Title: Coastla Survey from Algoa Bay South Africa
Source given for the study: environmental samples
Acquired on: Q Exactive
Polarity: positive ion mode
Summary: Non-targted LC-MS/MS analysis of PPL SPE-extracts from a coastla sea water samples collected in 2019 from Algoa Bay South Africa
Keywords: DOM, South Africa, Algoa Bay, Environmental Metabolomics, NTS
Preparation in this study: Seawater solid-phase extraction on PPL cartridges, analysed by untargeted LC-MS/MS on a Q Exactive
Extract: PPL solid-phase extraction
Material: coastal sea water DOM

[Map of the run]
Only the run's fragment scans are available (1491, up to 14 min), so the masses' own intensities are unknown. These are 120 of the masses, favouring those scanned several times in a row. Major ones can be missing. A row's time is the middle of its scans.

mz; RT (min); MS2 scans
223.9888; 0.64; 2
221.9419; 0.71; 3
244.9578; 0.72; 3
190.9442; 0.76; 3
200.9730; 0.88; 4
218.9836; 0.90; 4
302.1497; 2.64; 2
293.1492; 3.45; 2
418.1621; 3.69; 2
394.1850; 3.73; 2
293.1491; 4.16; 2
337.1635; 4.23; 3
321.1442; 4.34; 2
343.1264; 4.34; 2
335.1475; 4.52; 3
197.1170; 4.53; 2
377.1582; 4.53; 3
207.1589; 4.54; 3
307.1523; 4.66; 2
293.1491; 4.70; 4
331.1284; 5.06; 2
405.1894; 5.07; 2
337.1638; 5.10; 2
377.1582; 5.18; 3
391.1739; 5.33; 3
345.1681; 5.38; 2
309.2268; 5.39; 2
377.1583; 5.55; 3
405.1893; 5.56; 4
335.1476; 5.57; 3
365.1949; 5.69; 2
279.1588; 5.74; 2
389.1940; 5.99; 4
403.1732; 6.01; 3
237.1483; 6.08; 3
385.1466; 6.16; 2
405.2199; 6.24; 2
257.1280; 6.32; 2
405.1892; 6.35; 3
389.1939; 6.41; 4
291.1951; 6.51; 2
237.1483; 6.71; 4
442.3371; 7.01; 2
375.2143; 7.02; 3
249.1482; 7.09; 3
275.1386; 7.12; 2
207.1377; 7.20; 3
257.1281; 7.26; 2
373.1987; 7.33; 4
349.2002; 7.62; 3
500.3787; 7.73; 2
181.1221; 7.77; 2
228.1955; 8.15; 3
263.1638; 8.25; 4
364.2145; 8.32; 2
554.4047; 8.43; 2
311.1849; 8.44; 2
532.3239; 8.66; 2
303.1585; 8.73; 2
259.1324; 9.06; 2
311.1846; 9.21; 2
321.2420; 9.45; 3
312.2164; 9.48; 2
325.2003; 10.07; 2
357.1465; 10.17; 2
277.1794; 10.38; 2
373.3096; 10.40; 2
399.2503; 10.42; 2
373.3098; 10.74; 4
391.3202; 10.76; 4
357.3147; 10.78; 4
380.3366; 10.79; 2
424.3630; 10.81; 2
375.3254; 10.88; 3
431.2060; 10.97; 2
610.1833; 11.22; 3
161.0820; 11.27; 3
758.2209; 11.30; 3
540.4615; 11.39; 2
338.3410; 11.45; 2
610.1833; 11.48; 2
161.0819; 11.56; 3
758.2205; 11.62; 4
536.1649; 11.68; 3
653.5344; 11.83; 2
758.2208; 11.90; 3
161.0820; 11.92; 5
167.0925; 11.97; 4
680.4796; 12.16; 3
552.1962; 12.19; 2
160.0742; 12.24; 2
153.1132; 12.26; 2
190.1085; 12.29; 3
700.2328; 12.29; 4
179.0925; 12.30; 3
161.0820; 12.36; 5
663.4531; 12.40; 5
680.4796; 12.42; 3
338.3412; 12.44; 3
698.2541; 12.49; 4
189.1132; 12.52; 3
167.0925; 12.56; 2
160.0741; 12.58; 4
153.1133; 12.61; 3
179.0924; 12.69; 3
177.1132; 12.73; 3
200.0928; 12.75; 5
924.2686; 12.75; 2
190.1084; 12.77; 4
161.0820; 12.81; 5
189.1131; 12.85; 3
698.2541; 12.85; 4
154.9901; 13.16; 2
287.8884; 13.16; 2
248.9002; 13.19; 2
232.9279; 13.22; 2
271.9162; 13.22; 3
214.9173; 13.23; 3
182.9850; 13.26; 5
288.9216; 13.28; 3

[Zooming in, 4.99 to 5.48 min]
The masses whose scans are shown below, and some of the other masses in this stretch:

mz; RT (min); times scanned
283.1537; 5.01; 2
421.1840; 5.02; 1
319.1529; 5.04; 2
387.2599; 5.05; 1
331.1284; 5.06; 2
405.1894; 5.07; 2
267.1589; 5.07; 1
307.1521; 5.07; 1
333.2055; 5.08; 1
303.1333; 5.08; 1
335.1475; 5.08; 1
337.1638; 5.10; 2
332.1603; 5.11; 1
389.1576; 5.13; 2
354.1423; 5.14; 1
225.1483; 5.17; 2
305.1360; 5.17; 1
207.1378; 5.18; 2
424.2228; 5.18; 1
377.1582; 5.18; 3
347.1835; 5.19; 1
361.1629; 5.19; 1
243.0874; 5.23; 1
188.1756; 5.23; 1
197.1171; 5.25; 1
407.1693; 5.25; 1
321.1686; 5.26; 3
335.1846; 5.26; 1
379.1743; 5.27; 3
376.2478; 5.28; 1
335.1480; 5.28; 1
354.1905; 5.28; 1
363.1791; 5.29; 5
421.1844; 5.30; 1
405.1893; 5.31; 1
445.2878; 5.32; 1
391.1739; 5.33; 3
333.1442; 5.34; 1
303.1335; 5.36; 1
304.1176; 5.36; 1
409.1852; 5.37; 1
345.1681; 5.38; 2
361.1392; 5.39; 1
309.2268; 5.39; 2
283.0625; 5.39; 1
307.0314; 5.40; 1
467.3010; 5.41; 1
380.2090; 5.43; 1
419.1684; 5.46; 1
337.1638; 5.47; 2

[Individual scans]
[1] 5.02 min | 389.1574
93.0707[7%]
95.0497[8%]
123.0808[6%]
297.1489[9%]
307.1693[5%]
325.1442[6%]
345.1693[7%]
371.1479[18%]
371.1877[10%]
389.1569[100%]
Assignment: Losses from the precursor: H2O to 371.1479, CO2 to 345.1693. Fragments with one fitting formula: 123.0808 C8H11O+, 95.0497 C6H7O+. Formula: undetermined. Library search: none.

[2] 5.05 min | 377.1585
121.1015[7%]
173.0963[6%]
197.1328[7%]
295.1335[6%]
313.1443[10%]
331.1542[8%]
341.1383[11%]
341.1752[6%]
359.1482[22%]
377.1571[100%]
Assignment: Losses from the precursor: H2O to 359.1482, 2 H2O to 341.1383, CH2O2 to 331.1542, CH2O2 + H2O to 313.1443. Formula: undetermined. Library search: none.

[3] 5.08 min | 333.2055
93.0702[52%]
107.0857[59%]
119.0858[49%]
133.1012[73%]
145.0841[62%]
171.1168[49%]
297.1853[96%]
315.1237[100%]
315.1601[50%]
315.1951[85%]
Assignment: C20H29O4+; most likely C20H28O4 as [M+H]+. No structure assigned.
Peaks:
  m/z 93.0702 C7H9+
  m/z 107.0857 C8H11+
  m/z 119.0858 C9H11+
  m/z 171.1168 C13H15+ (loss of C7H14O4)
  m/z 297.1853 C20H25O2+ (loss of 2 H2O)
  m/z 315.1951 C20H27O3+ (loss of H2O)

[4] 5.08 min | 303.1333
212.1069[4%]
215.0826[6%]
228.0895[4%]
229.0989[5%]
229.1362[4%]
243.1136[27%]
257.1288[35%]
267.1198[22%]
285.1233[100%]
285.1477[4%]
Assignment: Ion formula C16H19N2O4+; adduct and structure open.
Peaks:
  m/z 215.0826 C12H11N2O2+ (loss of C4H8O2)
  m/z 243.1136 C14H15N2O2+ (loss of C2H4O2)
  m/z 257.1288 C15H17N2O2+ (loss of CH2O2)
  m/z 285.1233 C16H17N2O3+ (loss of H2O)

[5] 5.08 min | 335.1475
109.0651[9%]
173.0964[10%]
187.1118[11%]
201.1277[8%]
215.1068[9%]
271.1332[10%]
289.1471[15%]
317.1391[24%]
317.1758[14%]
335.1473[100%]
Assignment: Losses from the precursor: H2O to 317.1391, CH2O2 + H2O to 271.1332, C6H10O5 to 173.0964. Fragments with one fitting formula: 109.0651 C7H9O+. Formula: undetermined. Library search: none.

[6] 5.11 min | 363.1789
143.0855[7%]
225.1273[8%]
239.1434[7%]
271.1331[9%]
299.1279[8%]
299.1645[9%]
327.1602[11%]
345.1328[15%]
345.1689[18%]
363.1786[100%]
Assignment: Losses from the precursor: H2O to 345.1689, CH2O2 + H2O to 299.1645. Fragments with one fitting formula: 143.0855 C11H11+. Formula: undetermined. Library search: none.

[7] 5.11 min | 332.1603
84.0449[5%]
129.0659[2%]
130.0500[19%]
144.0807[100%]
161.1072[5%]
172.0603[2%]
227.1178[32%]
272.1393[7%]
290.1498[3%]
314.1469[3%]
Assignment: C17H22N3O4+; most likely C17H21N3O4 as [M+H]+. No structure assigned.
Possible structures for C17H21N3O4 [M+H]+ (probability):
  0.20 CC(=O)NC(CCC(=O)NCCc1c[nH]c2ccccc12)C(=O)O (in silico)
  0.80 none of these
Peaks:
  m/z 84.0449 C4H6NO+
  m/z 130.0500 C5H8NO3+
  m/z 144.0807 C10H10N+ (loss of C7H12N2O4)
  m/z 161.1072 C10H13N2+ (loss of C7H9NO4)
  m/z 227.1178 C14H15N2O+ (loss of C3H7NO3)
  m/z 272.1393 C15H18N3O2+ (loss of C2H4O2)

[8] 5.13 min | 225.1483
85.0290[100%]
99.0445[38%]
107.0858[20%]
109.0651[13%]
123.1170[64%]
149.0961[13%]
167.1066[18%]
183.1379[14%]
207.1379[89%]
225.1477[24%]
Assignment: Ion formula C13H21O3+; adduct and structure open.
Peaks:
  m/z 85.0290 C4H5O2+ (loss of C9H16O)
  m/z 99.0445 C5H7O2+ (loss of C8H14O)
  m/z 107.0858 C8H11+ (loss of C5H10O3)
  m/z 109.0651 C7H9O+ (loss of C6H12O2)
  m/z 123.1170 C9H15+ (loss of C4H6O3)
  m/z 149.0961 C10H13O+ (loss of C3H8O2)
  m/z 167.1066 C10H15O2+ (loss of C3H6O)
  m/z 183.1379 C11H19O2+ (loss of C2H2O)
  m/z 207.1379 C13H19O2+ (loss of H2O)
  m/z 225.1477 precursor

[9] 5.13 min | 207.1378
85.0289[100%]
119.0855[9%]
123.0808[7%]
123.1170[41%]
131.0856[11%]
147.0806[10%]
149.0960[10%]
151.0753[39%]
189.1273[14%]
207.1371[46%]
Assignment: Ion formula C13H19O2+; adduct and structure open.
Peaks:
  m/z 85.0289 C4H5O2+ (loss of C9H14)
  m/z 119.0855 C9H11+ (loss of C4H8O2)
  m/z 123.0808 C8H11O+ (loss of C5H8O)
  m/z 123.1170 C9H15+ (loss of C4H4O2)
  m/z 131.0856 C10H11+ (loss of C3H8O2)
  m/z 147.0806 C10H11O+ (loss of C3H8O)
  m/z 149.0960 C10H13O+ (loss of C3H6O)
  m/z 151.0753 C9H11O2+ (loss of C4H8)
  m/z 189.1273 C13H17O+ (loss of H2O)
  m/z 207.1371 precursor

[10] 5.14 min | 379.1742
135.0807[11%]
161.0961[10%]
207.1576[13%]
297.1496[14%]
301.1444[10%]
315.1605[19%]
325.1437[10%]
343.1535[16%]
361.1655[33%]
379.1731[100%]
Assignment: Losses from the precursor: H2O to 361.1655, 2 H2O to 343.1535, 3 H2O to 325.1437. Fragments with one fitting formula: 161.0961 C11H13O+, 135.0807 C9H11O+. Formula: undetermined. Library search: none.

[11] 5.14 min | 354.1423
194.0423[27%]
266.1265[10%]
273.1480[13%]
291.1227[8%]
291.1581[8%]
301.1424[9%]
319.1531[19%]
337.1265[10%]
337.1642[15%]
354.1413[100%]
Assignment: Elutes with scan 7, and together they fit one molecule, C17H21N3O4, as [M+H]+ there and [M+Na]+ here. That would make the ion C17H21N3NaO4+.
Peaks:
  m/z 194.0423 C7H9NNaO4+ (loss of C10H12N2)
  m/z 266.1265 C14H17N3NaO+ (loss of C3H4O3)
  m/z 273.1480 C15H19N3O2+•
  m/z 301.1424 C16H19N3O3+•
  m/z 354.1413 precursor

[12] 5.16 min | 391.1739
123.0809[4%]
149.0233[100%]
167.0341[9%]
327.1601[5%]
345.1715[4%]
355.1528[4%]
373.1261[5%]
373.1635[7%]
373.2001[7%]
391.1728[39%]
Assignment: C21H27O7+; most likely C21H26O7 as [M+H]+. No structure assigned.
Peaks:
  m/z 123.0809 C8H11O+
  m/z 149.0233 C8H5O3+
  m/z 167.0341 C8H7O4+
  m/z 327.1601 C20H23O4+ (loss of CH2O2 + H2O)
  m/z 391.1728 precursor

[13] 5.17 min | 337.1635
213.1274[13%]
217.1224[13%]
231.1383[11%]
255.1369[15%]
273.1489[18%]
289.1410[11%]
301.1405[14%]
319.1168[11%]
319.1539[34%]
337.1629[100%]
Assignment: Losses from the precursor: H2O to 319.1539, CH2O2 + H2O to 273.1489. Formula: undetermined. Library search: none.

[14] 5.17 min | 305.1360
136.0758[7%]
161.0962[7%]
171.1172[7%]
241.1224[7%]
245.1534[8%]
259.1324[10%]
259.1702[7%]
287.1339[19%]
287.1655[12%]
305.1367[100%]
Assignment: Losses from the precursor: CH2O2 to 259.1324. Fragments with one fitting formula: 136.0758 C8H10NO+. Possible markers: 136.0758 (tyrosine immonium). Formula: undetermined. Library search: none.

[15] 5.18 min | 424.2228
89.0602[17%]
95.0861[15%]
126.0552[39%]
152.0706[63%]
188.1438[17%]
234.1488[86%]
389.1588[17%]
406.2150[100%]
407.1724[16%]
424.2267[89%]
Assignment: C23H35ClNO4+; most likely C23H34ClNO4 as [M+H]+. No structure assigned.
Peaks:
  m/z 95.0861 C7H11+
  m/z 126.0552 C6H8NO2+
  m/z 152.0706 C8H10NO2+
  m/z 188.1438 C13H18N+
  m/z 234.1488 C14H20NO2+ (loss of C9H15ClO2)
  m/z 406.2150 C23H33ClNO3+ (loss of H2O)
  m/z 424.2267 precursor

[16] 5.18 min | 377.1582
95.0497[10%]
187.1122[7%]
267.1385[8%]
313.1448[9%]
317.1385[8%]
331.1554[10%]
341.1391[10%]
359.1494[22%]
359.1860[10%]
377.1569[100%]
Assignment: Losses from the precursor: H2O to 359.1494, 2 H2O to 341.1391, C2H4O2 to 317.1385. Ranked ion formulas (unconfirmed): C20H25O7+ 0.86. Under C20H25O7+: peaks explained: 359.1494 C20H23O6+, 341.1391 C20H21O5+, 331.1554 C19H23O5+, 317.1385 C18H21O5+, 313.1448 C19H21O4+, 267.1385 C18H19O2+, 187.1122 C13H15O+, 95.0497 C6H7O+. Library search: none.

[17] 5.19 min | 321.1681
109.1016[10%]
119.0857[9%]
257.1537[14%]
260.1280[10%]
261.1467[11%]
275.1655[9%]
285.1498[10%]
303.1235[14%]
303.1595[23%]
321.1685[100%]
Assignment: Ion formula C18H25O5+; adduct and structure open.
Peaks:
  m/z 109.1016 C8H13+
  m/z 119.0857 C9H11+
  m/z 257.1537 C17H21O2+ (loss of CH2O2 + H2O)
  m/z 275.1655 C17H23O3+ (loss of CH2O2)
  m/z 285.1498 C18H21O3+ (loss of 2 H2O)
  m/z 303.1595 C18H23O4+ (loss of H2O)
  m/z 321.1685 precursor

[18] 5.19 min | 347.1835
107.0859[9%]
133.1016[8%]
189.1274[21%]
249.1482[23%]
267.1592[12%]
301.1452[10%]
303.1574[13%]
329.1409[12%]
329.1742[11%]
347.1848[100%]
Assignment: Losses from the precursor: H2O to 329.1742. Fragments with one fitting formula: 107.0859 C8H11+. Formula: undetermined. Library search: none.

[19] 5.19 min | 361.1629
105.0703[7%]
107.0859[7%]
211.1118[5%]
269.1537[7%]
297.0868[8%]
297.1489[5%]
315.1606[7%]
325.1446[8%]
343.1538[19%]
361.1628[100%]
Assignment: Losses from the precursor: H2O to 343.1538, CH2O2 + H2O to 297.1489. Fragments with one fitting formula: 107.0859 C8H11+, 105.0703 C8H9+. Formula: undetermined. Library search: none.

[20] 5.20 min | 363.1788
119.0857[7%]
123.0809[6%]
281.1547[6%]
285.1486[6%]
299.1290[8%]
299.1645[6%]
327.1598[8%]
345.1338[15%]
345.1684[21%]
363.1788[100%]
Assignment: Ion formula probably C20H27O6+.
Peaks:
  m/z 119.0857 C9H11+
  m/z 123.0809 C8H11O+
  m/z 281.1547 C19H21O2+
  m/z 285.1486 C18H21O3+ (loss of C2H6O3)
  m/z 299.1290 C18H19O4+
  m/z 299.1645 C19H23O3+ (loss of CH2O2 + H2O)
  m/z 327.1598 C20H23O4+ (loss of 2 H2O)
  m/z 363.1788 precursor

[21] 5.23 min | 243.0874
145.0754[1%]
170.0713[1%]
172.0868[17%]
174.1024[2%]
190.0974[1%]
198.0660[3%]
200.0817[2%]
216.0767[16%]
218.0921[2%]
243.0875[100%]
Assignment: C12H10N4O2, seen as [M+H]+. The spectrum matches lumichrome, Cc1cc2nc3nc(O)nc(O)c3nc2cc1C (MSI level 2).
Peaks:
  m/z 172.0868 C10H10N3+ (loss of C2HNO2)
  m/z 198.0660 C11H8N3O+ (loss of CH3NO)
  m/z 200.0817 C11H10N3O+ (loss of HNCO)
  m/z 216.0767 C11H10N3O2+ (loss of HCN)
  m/z 243.0875 precursor

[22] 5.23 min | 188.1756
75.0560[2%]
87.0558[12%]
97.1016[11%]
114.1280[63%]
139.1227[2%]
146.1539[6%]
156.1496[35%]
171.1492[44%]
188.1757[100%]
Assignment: C9H22N3O+; most likely C9H21N3O as [M+H]+. No structure assigned.
Peaks:
  m/z 87.0558 C3H7N2O+ (loss of C6H15N)
  m/z 97.1016 C7H13+ (loss of C2H9N3O)
  m/z 114.1280 C7H16N+ (loss of C2H6N2O)
  m/z 146.1539 C8H20NO+ (loss of CH2N2)
  m/z 156.1496 C8H18N3+ (loss of CH4O)
  m/z 171.1492 C9H19N2O+ (loss of NH3)
  m/z 188.1757 precursor

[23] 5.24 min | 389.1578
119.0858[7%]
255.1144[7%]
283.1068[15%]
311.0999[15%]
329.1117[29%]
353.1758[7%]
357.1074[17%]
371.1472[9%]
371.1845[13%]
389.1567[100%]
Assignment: Fragments with one fitting formula: 119.0858 C9H11+. Formula: undetermined. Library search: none.

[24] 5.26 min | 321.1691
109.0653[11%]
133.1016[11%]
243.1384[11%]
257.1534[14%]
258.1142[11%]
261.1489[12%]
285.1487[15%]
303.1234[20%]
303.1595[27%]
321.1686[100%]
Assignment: C18H25O5+; most likely C18H24O5 as [M+H]+. No structure assigned.
Peaks:
  m/z 109.0653 C7H9O+
  m/z 243.1384 C16H19O2+ (loss of C2H6O3)
  m/z 257.1534 C17H21O2+ (loss of CH2O2 + H2O)
  m/z 261.1489 C16H21O3+ (loss of C2H4O2)
  m/z 285.1487 C18H21O3+ (loss of 2 H2O)
  m/z 303.1595 C18H23O4+ (loss of H2O)
  m/z 321.1686 precursor

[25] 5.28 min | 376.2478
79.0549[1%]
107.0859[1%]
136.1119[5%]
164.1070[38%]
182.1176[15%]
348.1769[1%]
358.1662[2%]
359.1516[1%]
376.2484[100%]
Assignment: Ion formula C22H34NO4+; adduct and structure open.
Peaks:
  m/z 136.1119 C9H14N+
  m/z 164.1070 C10H14NO+
  m/z 182.1176 C10H16NO2+ (loss of C12H18O2)
  m/z 376.2484 precursor

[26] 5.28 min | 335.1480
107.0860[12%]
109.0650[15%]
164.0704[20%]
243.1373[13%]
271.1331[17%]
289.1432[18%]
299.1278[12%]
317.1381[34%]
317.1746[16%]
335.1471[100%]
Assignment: Losses from the precursor: H2O to 317.1381, 2 H2O to 299.1278, CH2O2 to 289.1432, CH2O2 + H2O to 271.1331. Fragments with one fitting formula: 109.0650 C7H9O+, 107.0860 C8H11+. Formula: undetermined. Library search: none.

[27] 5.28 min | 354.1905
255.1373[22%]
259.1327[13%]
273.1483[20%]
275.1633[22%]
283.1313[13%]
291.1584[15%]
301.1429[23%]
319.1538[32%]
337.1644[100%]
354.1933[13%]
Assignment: C18H28NO6+; most likely C18H24O6 as [M+NH4]+. No structure assigned.
Peaks:
  m/z 259.1327 C16H19O3+
  m/z 273.1483 C17H21O3+
  m/z 319.1538 C18H23O5+ (loss of H2O + NH3)
  m/z 337.1644 C18H25O6+ (loss of NH3)
  m/z 354.1933 precursor

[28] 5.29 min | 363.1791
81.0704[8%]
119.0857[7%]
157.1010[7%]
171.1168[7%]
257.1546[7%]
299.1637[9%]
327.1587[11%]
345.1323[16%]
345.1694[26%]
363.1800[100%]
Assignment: C20H27O6+; most likely C20H26O6 as [M+H]+. No structure assigned.
Peaks:
  m/z 81.0704 C6H9+
  m/z 119.0857 C9H11+
  m/z 157.1010 C12H13+
  m/z 171.1168 C13H15+ (loss of C7H12O6)
  m/z 257.1546 C17H21O2+ (loss of C3H6O4)
  m/z 299.1637 C19H23O3+ (loss of CH2O2 + H2O)
  m/z 327.1587 C20H23O4+ (loss of 2 H2O)
  m/z 345.1694 C20H25O5+ (loss of H2O)
  m/z 363.1800 precursor

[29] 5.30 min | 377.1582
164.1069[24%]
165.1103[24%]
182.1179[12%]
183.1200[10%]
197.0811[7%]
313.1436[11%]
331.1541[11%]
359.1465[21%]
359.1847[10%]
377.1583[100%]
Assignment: Ion formula probably C20H25O7+.
Peaks:
  m/z 197.0811 C10H13O4+ (loss of C10H12O3)
  m/z 313.1436 C19H21O4+ (loss of CH2O2 + H2O)
  m/z 331.1541 C19H23O5+ (loss of CH2O2)
  m/z 377.1583 precursor

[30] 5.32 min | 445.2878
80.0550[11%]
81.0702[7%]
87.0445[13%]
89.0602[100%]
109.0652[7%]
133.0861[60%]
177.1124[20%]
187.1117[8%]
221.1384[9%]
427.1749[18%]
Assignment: Fragments with one fitting formula: 109.0652 C7H9O+, 89.0602 C4H9O2+, 87.0445 C4H7O2+, 81.0702 C6H9+. Possible markers: 89.0602 (polyethylene glycol unit). Formula: undetermined. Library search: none.

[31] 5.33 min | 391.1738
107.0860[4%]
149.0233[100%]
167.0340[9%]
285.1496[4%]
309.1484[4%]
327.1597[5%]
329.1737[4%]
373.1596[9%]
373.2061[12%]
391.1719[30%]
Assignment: C21H27O7+; most likely C21H26O7 as [M+H]+. No structure assigned.
Possible structures for C21H26O7 [M+H]+ (probability):
  0.24 Salvinorin B, COC(=O)C1CC(O)C(=O)C2C1(C)CCC1C(=O)OC(c3ccoc3)CC12C
  0.10 C=C1CC23CC1(O)CCC2C12C=COC(O1)C(C)(C(=O)OC)C2C3C(=O)OC
  0.06 CCOC(=O)C1CC(O)CC2C1C1CC3(OC(c4ccoc4)CC23C)C(=O)O1
  0.60 none of these
Peaks:
  m/z 149.0233 C8H5O3+
  m/z 167.0340 C8H7O4+
  m/z 285.1496 C18H21O3+ (loss of C3H6O4)
  m/z 309.1484 C20H21O3+
  m/z 327.1597 C20H23O4+ (loss of CH2O2 + H2O)
  m/z 391.1719 precursor

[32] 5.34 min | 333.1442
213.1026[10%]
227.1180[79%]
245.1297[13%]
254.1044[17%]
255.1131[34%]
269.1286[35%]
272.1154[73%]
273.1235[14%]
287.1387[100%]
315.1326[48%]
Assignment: Ion formula C17H21N2O5+; adduct and structure open.
Peaks:
  m/z 213.1026 C13H13N2O+ (loss of C4H8O4)
  m/z 227.1180 C14H15N2O+ (loss of C3H6O4)
  m/z 245.1297 C14H17N2O2+ (loss of C3H4O3)
  m/z 255.1131 C15H15N2O2+ (loss of C2H6O3)
  m/z 269.1286 C16H17N2O2+ (loss of CH2O2 + H2O)
  m/z 272.1154 C15H16N2O3+•
  m/z 273.1235 C15H17N2O3+ (loss of C2H4O2)
  m/z 287.1387 C16H19N2O3+ (loss of CH2O2)

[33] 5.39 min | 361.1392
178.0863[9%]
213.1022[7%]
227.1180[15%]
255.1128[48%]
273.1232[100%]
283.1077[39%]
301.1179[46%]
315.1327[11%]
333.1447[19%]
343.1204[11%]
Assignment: C18H21N2O6+; most likely C18H20N2O6 as [M+H]+. No structure assigned.
Possible structures for C18H20N2O6 [M+H]+ (probability):
  0.09 CC1=C(CCC(=O)O)C(=Cc2[nH]c(C=O)c(C)c2CCC(=O)O)NC1=O (in silico)
  0.03 Cc1c(-c2[nH]c(C=O)c(CCC(=O)O)c2C)[nH]c(C=O)c1CCC(=O)O (in silico)
  0.03 Cc1c(C=O)[nH]c(-c2[nH]c(C=O)c(C)c2CCC(=O)O)c1CCC(=O)O (in silico)
  0.85 none of these
Peaks:
  m/z 178.0863 C10H12NO2+ (loss of C8H9NO4)
  m/z 213.1022 C13H13N2O+ (loss of C5H8O5)
  m/z 227.1180 C14H15N2O+ (loss of C4H6O5)
  m/z 255.1128 C15H15N2O2+ (loss of C3H6O4)
  m/z 273.1232 C15H17N2O3+ (loss of C3H4O3)
  m/z 283.1077 C16H15N2O3+ (loss of C2H6O3)
  m/z 301.1179 C16H17N2O4+ (loss of C2H4O2)
  m/z 333.1447 C17H21N2O5+ (loss of CO)

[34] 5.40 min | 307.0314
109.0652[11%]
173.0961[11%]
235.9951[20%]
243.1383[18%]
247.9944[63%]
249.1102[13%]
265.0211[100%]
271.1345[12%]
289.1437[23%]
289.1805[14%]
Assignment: Losses from the precursor: C2H2O to 265.0211. Ranked ion formulas (unconfirmed): C12H11N4O2S2+ 0.19. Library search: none.

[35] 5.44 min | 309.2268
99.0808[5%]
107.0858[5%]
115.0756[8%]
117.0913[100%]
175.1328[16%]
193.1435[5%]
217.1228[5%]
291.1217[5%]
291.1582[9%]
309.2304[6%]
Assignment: C15H33O6+; most likely C15H32O6 as [M+H]+. No structure assigned.
Possible structures for C15H32O6 [M+H]+ (probability):
  0.09 OCCCOCCCOCCCOCCCOCCCO
  0.05 PPG (5), CC(O)COC(C)COC(C)COC(C)COC(C)CO
  0.86 none of these
Peaks:
  m/z 99.0808 C6H11O+
  m/z 107.0858 C8H11+
  m/z 115.0756 C6H11O2+
  m/z 117.0913 C6H13O2+ (loss of C9H20O4)
  m/z 175.1328 C9H19O3+ (loss of C6H14O3)
  m/z 193.1435 C9H21O4+ (loss of C6H12O2)
  m/z 309.2304 precursor

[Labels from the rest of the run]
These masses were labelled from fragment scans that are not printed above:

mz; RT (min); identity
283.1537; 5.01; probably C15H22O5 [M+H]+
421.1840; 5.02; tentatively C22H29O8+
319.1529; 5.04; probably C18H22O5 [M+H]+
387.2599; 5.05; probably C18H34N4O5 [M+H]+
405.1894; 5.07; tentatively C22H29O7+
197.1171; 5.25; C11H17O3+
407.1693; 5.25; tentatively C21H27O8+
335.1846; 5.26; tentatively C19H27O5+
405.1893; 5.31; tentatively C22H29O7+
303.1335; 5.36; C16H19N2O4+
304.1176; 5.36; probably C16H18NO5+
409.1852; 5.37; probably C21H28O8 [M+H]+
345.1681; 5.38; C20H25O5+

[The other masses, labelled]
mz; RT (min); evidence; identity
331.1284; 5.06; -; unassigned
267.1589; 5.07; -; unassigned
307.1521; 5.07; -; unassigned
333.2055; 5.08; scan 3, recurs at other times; probably C20H28O4 [M+H]+ (perhaps background, or a peak's tail)
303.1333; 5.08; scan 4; C16H19N2O4+
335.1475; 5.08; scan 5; unassigned
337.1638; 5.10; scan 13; unassigned
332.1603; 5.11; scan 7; probably C17H21N3O4 [M+H]+
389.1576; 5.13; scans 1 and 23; unassigned
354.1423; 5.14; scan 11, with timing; probably [M+Na]+ of the molecule that gives 332.1603 (C17H21N3O4)
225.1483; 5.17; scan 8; C13H21O3+
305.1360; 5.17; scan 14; unassigned
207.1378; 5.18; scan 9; C13H19O2+
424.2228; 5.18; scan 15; probably C23H34ClNO4 [M+H]+
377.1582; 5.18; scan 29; tentatively C20H25O7+
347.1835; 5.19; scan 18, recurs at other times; unassigned (perhaps background, or a peak's tail)
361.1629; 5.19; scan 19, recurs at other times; unassigned (perhaps background, or a peak's tail)
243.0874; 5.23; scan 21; putatively lumichrome, C12H10N4O2 [M+H]+
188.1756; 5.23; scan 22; probably C9H21N3O [M+H]+
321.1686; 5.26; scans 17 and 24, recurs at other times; probably C18H24O5 [M+H]+ (perhaps background, or a peak's tail)
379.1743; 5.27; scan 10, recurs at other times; unassigned (perhaps background, or a peak's tail)
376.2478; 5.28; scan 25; C22H34NO4+
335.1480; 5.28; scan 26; unassigned
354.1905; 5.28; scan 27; probably C18H24O6 [M+NH4]+
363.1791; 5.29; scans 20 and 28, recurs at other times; probably C20H26O6 [M+H]+ (perhaps background, or a peak's tail)
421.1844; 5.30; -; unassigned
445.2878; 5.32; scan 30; unassigned
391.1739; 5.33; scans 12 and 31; probably C21H26O7 [M+H]+
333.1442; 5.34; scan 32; C17H21N2O5+
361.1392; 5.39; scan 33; probably C18H20N2O6 [M+H]+
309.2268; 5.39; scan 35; probably C15H32O6 [M+H]+
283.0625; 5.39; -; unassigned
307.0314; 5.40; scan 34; unassigned
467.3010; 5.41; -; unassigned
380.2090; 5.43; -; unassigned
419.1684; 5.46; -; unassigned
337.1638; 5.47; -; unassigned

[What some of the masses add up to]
- At 5.11 min, 2 masses probably come from one molecule, C17H21N3O4: 332.1603 [M+H]+ and 354.1423 [M+Na]+.